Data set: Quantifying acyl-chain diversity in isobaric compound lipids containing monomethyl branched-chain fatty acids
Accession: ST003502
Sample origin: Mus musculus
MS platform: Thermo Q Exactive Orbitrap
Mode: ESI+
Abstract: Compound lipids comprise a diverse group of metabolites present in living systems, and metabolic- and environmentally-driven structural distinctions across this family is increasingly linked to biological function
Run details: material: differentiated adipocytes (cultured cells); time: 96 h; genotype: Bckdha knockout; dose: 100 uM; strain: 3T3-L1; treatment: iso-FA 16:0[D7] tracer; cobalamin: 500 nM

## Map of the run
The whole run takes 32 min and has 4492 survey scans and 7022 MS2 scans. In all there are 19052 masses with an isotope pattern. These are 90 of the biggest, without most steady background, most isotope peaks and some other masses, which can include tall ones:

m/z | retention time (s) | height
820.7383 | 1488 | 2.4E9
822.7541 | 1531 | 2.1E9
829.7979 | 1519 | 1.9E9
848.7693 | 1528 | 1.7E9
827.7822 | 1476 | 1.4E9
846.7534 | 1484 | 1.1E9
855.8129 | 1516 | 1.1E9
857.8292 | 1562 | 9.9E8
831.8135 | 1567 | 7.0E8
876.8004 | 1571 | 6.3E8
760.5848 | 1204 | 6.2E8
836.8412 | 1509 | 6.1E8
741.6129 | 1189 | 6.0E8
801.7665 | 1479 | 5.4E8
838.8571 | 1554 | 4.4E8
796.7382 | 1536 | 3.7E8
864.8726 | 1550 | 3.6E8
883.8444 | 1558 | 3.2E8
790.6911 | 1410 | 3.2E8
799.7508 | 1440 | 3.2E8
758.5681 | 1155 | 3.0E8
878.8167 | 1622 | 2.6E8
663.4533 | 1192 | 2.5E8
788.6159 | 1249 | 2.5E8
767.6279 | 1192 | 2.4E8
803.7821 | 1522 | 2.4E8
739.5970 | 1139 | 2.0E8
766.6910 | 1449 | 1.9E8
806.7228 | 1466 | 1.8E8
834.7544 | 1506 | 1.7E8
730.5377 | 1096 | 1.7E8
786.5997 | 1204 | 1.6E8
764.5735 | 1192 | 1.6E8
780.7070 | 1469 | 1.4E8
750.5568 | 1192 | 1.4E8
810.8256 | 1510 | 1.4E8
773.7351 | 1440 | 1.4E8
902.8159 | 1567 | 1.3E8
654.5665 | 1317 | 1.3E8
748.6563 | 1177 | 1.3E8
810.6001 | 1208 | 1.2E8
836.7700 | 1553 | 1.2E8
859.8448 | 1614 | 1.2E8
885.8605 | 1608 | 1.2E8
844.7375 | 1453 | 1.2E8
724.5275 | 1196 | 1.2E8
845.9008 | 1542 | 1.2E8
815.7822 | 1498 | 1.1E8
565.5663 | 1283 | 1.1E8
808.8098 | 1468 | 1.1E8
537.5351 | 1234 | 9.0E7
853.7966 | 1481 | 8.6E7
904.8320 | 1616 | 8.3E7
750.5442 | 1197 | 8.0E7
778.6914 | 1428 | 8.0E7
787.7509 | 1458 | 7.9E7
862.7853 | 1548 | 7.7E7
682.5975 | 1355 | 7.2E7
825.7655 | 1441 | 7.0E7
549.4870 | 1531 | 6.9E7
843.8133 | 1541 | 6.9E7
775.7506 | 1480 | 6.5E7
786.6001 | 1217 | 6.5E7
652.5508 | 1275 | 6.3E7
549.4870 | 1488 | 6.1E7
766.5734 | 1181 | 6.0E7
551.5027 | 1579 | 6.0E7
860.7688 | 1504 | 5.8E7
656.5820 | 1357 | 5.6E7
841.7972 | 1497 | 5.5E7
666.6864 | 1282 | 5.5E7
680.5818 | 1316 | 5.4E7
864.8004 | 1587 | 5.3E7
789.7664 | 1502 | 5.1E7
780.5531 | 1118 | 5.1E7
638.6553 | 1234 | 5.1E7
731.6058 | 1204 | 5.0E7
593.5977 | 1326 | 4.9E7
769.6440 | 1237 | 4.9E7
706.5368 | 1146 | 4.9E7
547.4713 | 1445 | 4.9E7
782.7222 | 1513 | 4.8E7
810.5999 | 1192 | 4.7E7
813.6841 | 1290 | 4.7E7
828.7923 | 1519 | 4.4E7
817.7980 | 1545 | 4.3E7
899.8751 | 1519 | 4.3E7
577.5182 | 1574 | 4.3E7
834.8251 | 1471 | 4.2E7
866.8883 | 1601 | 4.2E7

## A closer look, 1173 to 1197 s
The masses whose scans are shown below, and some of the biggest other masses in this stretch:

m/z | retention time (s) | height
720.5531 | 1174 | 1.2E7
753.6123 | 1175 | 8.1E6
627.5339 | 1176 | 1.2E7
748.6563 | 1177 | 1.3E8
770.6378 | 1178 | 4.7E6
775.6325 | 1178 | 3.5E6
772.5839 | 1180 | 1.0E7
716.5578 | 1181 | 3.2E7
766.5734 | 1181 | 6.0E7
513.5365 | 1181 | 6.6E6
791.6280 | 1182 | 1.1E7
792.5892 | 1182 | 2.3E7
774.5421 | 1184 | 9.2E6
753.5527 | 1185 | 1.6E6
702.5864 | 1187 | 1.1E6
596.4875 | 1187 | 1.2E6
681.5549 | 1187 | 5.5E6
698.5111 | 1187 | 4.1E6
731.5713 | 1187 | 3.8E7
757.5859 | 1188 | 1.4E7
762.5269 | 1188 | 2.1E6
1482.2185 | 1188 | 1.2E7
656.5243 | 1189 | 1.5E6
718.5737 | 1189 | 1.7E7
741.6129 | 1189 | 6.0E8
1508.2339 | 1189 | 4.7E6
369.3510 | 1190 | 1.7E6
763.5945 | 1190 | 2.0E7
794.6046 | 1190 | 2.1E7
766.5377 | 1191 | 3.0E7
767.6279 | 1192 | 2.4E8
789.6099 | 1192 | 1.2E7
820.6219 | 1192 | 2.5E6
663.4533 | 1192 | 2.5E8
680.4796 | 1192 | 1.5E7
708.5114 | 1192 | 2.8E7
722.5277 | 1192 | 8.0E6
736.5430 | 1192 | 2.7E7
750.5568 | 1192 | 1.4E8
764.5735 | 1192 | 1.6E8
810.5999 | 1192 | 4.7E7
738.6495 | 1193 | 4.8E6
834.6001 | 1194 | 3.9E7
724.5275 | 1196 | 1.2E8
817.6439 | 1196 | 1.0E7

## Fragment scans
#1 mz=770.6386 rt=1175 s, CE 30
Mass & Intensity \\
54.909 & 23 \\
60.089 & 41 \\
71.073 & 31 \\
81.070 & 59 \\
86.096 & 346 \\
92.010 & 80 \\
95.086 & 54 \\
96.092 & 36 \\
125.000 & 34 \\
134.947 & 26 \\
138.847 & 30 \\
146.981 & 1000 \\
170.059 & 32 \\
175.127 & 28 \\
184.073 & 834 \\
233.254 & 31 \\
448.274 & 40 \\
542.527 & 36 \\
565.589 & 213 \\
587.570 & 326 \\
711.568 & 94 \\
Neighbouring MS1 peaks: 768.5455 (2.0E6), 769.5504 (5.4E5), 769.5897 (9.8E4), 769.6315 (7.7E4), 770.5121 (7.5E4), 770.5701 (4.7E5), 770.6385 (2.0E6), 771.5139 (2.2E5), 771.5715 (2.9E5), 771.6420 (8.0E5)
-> By mass alone: 95.086 C7H11+, 86.096 C5H12N+, 81.070 C6H9+. No confident formula. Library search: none.

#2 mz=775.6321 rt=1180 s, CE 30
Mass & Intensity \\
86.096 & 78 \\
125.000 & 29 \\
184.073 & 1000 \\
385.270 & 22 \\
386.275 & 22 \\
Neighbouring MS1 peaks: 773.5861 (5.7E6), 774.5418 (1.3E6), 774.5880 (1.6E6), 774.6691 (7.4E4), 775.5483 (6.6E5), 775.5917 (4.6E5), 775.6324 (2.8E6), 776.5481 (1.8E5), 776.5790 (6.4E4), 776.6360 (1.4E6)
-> Probably SM 38:1;O3, C43H88N2O7P, as [M]+. Estimated probability 0.84.
Assigned peaks: 184.073 C5H15NO4P+; 86.096 C5H12N+

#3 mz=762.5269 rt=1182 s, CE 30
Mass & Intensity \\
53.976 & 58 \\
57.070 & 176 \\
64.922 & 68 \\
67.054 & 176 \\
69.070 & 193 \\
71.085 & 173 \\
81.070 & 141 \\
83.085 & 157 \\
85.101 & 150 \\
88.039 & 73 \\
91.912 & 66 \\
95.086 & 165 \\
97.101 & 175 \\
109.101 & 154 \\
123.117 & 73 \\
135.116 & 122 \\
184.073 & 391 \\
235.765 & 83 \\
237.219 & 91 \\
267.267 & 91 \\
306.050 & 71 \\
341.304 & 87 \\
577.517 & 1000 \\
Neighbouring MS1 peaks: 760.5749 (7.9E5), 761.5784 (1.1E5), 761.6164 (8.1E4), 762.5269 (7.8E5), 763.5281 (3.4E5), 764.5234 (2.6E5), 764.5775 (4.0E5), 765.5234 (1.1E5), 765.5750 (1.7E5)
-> Lipid: PS 34:1 (C40H76NO10P, [M+H]+).
Assigned peaks: 577.517 C37H69O4+; 341.304 C21H41O3+; 267.267 C18H35O+; 135.116 C10H15+; 123.117 C9H15+; 109.101 C8H13+; 97.101 C7H13+; 95.086 C7H11+; 88.039 C3H6NO2+; 85.101 C6H13+; 83.085 C6H11+; 81.070 C6H9+; 71.085 C5H11+; 69.070 C5H9+; 67.054 C5H7+; 57.070 C4H9+

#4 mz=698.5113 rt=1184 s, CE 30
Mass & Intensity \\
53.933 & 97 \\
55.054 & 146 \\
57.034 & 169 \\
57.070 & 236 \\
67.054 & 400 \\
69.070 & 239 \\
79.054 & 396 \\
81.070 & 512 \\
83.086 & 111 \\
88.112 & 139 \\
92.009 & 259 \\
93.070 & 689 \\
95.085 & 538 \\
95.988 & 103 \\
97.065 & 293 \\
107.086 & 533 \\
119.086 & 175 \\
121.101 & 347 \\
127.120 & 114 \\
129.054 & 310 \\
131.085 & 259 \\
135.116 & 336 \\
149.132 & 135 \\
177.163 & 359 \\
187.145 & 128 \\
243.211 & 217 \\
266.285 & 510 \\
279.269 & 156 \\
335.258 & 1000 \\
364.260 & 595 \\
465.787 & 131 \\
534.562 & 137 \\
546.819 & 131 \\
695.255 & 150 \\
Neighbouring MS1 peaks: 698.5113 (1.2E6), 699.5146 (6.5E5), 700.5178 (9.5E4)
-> Composition C39H73NO7P+; not identified further. Estimated probability 0.99.
Assigned peaks: 364.260 C18H39NO4P+; 335.258 C21H35O3+; 243.211 C18H27+; 177.163 C13H21+; 149.132 C11H17+; 135.116 C10H15+; 131.085 C10H11+; 129.054 C6H9O3+; 121.101 C9H13+; 119.086 C9H11+; 107.086 C8H11+; 97.065 C6H9O+; 95.085 C7H11+; 93.070 C7H9+; 88.112 C5H14N+; 83.086 C6H11+; 81.070 C6H9+; 79.054 C6H7+; 69.070 C5H9+; 67.054 C5H7+; 57.070 C4H9+; 57.034 C3H5O+; 55.054 C4H7+

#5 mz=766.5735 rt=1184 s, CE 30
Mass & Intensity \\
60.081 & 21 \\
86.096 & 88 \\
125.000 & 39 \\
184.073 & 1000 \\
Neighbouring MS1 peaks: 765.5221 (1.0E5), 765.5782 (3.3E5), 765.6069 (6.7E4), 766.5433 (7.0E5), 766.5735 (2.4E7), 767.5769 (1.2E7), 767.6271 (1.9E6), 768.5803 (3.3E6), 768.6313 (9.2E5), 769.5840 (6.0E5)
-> Composition C44H81NO7P+; not identified further. Estimated probability 0.99.
Assigned peaks: 184.073 C5H15NO4P+; 86.096 C5H12N+

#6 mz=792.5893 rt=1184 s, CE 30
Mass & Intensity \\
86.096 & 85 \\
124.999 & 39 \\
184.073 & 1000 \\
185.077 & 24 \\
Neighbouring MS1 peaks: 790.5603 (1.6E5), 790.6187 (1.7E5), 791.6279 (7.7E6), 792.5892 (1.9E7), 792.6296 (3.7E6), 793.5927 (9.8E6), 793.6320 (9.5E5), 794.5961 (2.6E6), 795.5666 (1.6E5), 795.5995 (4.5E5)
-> ether phosphatidylcholine; PC O-38:6; C46H82NO7P; [M+H]+. Sum composition; the individual chains are not resolved.
Assigned peaks: 184.073 C5H15NO4P+; 86.096 C5H12N+

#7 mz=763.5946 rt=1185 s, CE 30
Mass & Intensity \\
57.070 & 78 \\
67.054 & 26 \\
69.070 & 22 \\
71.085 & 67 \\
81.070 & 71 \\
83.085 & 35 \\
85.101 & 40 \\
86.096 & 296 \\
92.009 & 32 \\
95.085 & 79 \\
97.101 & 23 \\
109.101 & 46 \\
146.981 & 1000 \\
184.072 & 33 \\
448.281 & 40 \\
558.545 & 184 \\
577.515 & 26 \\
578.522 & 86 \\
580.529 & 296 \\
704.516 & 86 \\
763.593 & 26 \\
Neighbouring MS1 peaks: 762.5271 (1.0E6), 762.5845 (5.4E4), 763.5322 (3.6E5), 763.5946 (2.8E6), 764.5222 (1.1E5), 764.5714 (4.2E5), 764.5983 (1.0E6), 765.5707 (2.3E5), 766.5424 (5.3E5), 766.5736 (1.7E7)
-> By mass alone: 95.085 C7H11+, 86.096 C5H12N+, 81.070 C6H9+, 71.085 C5H11+, 57.070 C4H9+. No confident formula. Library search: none.

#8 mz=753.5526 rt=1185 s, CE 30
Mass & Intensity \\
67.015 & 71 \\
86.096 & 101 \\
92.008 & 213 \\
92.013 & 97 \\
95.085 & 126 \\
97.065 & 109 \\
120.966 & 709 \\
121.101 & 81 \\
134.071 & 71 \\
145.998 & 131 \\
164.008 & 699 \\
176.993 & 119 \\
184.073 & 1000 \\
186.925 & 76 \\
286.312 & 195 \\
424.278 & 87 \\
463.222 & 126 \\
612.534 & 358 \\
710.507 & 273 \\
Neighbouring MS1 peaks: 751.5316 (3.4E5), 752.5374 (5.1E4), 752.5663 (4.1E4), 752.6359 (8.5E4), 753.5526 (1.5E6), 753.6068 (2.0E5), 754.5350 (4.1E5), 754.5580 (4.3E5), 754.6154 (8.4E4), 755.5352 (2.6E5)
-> Tentative composition C42H78N2O7P+. Another ion of the same compound would help confirm this.

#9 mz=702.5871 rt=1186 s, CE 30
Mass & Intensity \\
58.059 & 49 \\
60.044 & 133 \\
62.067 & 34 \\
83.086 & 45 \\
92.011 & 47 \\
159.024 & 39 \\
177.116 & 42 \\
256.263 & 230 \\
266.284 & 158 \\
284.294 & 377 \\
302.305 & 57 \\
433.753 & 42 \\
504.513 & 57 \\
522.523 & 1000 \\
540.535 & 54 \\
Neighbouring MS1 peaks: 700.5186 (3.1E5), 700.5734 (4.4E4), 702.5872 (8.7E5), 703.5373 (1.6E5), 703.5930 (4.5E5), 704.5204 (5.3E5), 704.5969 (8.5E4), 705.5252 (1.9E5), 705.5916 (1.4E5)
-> C40H79NO8, [M+H]+: HexCer 34:0;O2 or an isomer (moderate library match).
Assigned peaks: 540.535 C34H70NO3+; 522.523 C34H68NO2+; 504.513 C34H66NO+; 284.294 C18H38NO+; 266.284 C18H36N+; 256.263 C16H34NO+

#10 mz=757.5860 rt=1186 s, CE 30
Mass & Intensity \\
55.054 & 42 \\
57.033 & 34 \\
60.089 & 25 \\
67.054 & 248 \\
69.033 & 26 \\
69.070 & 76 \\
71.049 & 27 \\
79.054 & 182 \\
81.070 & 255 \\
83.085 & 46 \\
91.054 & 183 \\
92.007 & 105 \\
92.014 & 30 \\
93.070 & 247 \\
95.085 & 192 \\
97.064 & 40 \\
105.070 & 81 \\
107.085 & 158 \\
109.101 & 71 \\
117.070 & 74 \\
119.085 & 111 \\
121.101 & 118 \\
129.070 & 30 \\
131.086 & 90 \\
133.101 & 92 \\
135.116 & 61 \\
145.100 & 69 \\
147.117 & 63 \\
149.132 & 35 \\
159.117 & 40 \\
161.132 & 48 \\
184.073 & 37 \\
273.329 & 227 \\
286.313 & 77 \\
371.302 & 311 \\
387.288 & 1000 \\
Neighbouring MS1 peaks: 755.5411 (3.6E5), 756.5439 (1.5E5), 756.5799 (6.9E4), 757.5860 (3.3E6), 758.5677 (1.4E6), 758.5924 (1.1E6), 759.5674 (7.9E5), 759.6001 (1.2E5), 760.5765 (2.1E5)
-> By mass alone: 147.117 C11H15+, 145.100 C11H13+, 135.116 C10H15+, 133.101 C10H13+, 131.086 C10H11+, 121.101 C9H13+, 119.085 C9H11+, 117.070 C9H9+, 109.101 C8H13+, 107.085 C8H11+, 105.070 C8H9+, 95.085 C7H11+, 93.070 C7H9+, 91.054 C7H7+, 81.070 C6H9+, 79.054 C6H7+, 69.070 C5H9+, 67.054 C5H7+. Tentative formulas, best first: C42H82N2O7P+, score 0.24. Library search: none.

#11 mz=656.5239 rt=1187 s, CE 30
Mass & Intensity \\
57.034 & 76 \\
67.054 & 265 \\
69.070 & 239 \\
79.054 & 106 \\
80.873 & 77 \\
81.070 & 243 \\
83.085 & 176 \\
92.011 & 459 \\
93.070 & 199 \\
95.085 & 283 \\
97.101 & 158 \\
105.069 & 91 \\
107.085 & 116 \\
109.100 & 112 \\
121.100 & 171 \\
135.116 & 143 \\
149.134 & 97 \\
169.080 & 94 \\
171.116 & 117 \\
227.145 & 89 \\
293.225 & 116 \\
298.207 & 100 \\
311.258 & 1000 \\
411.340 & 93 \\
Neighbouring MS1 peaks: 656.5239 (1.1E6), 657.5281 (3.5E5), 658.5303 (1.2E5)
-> Tentative composition C41H70NO5+.
Assigned peaks: 311.258 C19H35O3+; 293.225 C22H29+; 171.116 C13H15+; 135.116 C10H15+; 121.100 C9H13+; 109.100 C8H13+; 107.085 C8H11+; 105.069 C8H9+; 97.101 C7H13+; 95.085 C7H11+; 93.070 C7H9+; 83.085 C6H11+; 81.070 C6H9+; 79.054 C6H7+; 69.070 C5H9+; 67.054 C5H7+; 57.034 C3H5O+

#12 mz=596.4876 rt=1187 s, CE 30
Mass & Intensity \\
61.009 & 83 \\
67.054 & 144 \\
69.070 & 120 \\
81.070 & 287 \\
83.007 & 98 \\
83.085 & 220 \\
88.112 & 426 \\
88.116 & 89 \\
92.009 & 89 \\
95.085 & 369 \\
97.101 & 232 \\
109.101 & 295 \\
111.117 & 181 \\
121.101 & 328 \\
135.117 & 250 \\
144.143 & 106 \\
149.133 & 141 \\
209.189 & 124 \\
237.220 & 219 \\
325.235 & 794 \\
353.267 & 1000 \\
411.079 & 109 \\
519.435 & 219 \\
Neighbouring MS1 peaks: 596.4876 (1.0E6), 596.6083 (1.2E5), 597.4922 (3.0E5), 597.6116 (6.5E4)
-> Composition C35H66NO6+; not identified further. Estimated probability 0.99. Likely class: Glycerolipids.
Assigned peaks: 353.267 C21H37O4+; 325.235 C19H33O4+; 237.220 C16H29O+; 209.189 C14H25O+; 149.133 C11H17+; 135.117 C10H15+; 121.101 C9H13+; 111.117 C8H15+; 109.101 C8H13+; 97.101 C7H13+; 95.085 C7H11+; 83.085 C6H11+; 81.070 C6H9+; 69.070 C5H9+; 67.054 C5H7+

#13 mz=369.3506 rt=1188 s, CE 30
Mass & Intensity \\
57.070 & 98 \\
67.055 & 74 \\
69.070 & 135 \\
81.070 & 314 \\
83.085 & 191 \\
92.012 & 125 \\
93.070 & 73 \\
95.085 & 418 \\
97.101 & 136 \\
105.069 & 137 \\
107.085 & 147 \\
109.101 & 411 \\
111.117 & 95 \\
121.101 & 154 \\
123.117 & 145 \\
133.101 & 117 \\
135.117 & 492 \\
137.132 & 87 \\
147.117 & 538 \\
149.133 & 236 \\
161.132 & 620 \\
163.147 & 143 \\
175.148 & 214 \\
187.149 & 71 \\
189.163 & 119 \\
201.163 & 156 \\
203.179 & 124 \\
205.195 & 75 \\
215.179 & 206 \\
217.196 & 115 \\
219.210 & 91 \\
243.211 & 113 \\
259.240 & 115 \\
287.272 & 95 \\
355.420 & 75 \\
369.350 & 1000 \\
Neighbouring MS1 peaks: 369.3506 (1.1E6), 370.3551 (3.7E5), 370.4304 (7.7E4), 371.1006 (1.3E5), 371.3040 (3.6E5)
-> Tentatively 5-beta-cholestan-3-beta,6-beta-diol, CC(C)CCCC(C)C1CCC2C3CC(O)C4CC(O)CCC4(C)C3CCC12C or a related isomer (C27H48O2, [M+H-2H2O]+). Estimated probability 0.67. Likely class: Steroids and steroid derivatives.
Assigned peaks: 369.350 C27H45+ (precursor); 287.272 C21H35+ loss of C6H10; 243.211 C18H27+; 219.210 C16H27+; 217.196 C16H25+; 215.179 C16H23+; 205.195 C15H25+; 203.179 C15H23+; 201.163 C15H21+; 189.163 C14H21+; 187.149 C14H19+; 175.148 C13H19+; 163.147 C12H19+; 161.132 C12H17+; 149.133 C11H17+; 147.117 C11H15+; 137.132 C10H17+; 135.117 C10H15+; 133.101 C10H13+; 123.117 C9H15+; 121.101 C9H13+; 111.117 C8H15+; 109.101 C8H13+; 107.085 C8H11+; 105.069 C8H9+; 97.101 C7H13+; 95.085 C7H11+; 93.070 C7H9+; 83.085 C6H11+; 81.070 C6H9+; 69.070 C5H9+; 67.055 C5H7+; 57.070 C4H9+

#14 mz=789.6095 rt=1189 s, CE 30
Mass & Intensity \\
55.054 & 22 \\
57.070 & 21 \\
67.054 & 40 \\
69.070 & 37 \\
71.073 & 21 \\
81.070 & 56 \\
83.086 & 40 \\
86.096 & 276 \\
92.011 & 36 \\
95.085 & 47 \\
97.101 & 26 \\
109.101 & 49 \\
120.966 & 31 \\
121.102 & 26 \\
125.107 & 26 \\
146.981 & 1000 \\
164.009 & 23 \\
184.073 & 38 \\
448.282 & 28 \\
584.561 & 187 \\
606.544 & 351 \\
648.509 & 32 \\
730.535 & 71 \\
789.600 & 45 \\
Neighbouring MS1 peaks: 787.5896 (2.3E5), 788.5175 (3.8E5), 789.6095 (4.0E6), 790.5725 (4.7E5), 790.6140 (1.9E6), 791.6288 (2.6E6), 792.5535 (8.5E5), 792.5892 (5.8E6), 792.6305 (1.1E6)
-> Tentative composition C43H86N2O8P+. Another ion of the same compound would help confirm this.

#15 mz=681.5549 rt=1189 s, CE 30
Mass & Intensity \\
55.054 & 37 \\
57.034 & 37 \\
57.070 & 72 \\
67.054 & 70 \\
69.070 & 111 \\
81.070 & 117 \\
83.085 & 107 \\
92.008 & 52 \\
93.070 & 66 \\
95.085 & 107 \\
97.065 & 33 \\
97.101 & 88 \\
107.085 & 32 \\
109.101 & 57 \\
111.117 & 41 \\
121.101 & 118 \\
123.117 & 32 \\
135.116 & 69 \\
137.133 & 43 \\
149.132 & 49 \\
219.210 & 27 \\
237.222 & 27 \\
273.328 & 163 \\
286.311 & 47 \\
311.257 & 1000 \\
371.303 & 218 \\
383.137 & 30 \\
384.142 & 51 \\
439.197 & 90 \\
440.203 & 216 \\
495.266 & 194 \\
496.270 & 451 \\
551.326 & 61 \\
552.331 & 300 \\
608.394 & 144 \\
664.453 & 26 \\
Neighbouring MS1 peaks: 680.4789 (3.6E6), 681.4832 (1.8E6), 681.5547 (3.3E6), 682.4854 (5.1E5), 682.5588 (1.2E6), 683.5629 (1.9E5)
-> By mass alone: 135.116 C10H15+, 121.101 C9H13+, 109.101 C8H13+, 97.101 C7H13+, 95.085 C7H11+, 93.070 C7H9+, 83.085 C6H11+, 81.070 C6H9+, 69.070 C5H9+, 67.054 C5H7+, 57.070 C4H9+. No confident formula. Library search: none.

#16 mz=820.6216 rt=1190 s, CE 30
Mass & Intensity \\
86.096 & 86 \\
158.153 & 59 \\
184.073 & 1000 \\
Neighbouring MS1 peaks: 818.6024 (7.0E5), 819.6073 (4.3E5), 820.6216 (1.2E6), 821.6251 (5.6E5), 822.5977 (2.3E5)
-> ether phosphatidylcholine; PC O-40:6; C48H86NO7P; [M+H]+. Only the total of carbons and double bonds is known.
Assigned peaks: 184.073 C5H15NO4P+; 158.153 C9H20NO+; 86.096 C5H12N+

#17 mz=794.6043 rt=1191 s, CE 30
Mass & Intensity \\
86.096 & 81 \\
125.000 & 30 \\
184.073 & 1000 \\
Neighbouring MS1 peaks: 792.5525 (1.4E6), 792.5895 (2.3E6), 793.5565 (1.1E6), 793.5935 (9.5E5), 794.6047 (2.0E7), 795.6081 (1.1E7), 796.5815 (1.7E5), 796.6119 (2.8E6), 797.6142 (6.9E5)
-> Lipid: PC O-38:5 (C46H84NO7P, [M+H]+). Only the total of carbons and double bonds is known.
Assigned peaks: 184.073 C5H15NO4P+; 86.096 C5H12N+

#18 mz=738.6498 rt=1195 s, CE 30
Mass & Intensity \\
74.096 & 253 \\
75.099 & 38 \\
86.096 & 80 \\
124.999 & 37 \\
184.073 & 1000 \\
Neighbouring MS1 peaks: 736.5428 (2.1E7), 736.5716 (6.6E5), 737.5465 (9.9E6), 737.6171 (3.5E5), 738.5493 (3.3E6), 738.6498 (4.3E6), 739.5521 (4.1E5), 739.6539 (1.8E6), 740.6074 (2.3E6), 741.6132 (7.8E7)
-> By mass alone: 86.096 C5H12N+, 74.096 C4H12N+. Tentative formulas, best first: C45H89NO4P+, score 0.26. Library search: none.

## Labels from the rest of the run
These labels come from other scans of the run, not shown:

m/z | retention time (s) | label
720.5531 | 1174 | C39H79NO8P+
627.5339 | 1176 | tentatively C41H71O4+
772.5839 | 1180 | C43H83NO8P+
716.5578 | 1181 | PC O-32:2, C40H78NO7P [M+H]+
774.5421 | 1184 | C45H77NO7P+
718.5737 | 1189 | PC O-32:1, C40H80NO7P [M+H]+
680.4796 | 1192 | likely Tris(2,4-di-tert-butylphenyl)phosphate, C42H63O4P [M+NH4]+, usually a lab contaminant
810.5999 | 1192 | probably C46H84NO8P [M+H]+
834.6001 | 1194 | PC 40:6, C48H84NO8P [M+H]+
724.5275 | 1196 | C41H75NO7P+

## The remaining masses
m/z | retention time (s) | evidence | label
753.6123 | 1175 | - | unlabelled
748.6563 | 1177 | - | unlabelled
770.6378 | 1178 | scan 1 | unlabelled
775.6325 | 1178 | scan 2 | likely SM 38:1;O3, C43H88N2O7P [M]+
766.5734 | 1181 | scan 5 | C44H81NO7P+
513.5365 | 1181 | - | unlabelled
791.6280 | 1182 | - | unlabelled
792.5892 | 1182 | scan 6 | PC O-38:6, C46H82NO7P [M+H]+
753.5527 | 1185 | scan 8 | tentatively C42H78N2O7P+
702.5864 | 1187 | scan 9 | tentatively HexCer 34:0;O2 or an isomer, C40H79NO8 [M+H]+
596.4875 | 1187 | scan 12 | C35H66NO6+
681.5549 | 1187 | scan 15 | unlabelled
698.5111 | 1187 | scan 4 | C39H73NO7P+
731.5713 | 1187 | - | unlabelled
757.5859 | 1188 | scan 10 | unlabelled
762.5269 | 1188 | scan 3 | PS 34:1, C40H76NO10P [M+H]+
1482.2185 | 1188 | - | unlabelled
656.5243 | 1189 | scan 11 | tentatively C41H70NO5+
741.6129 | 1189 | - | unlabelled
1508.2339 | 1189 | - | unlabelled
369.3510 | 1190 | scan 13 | tentatively 5-beta-cholestan-3-beta,6-beta-diol or an isomer, C27H48O2 [M+H-2H2O]+
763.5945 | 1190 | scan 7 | unlabelled
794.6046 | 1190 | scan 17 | PC O-38:5, C46H84NO7P [M+H]+
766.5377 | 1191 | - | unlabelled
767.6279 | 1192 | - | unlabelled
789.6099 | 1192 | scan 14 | tentatively C43H86N2O8P+
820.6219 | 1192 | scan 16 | PC O-40:6, C48H86NO7P [M+H]+
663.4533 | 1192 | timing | probably [M+H]+ of the molecule that gives 680.4796 (likely Tris(2,4-di-tert-butylphenyl)phosphate), usually a lab contaminant
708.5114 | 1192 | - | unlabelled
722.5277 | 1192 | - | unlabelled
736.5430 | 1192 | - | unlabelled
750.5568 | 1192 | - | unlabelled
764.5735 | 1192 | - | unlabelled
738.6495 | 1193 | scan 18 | unlabelled
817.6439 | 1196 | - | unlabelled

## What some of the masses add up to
- At 1192 s, 2 masses probably come from one molecule, likely Tris(2,4-di-tert-butylphenyl)phosphate (C42H63O4P), usually a lab contaminant: 680.4796 [M+NH4]+ and 663.4533 [M+H]+.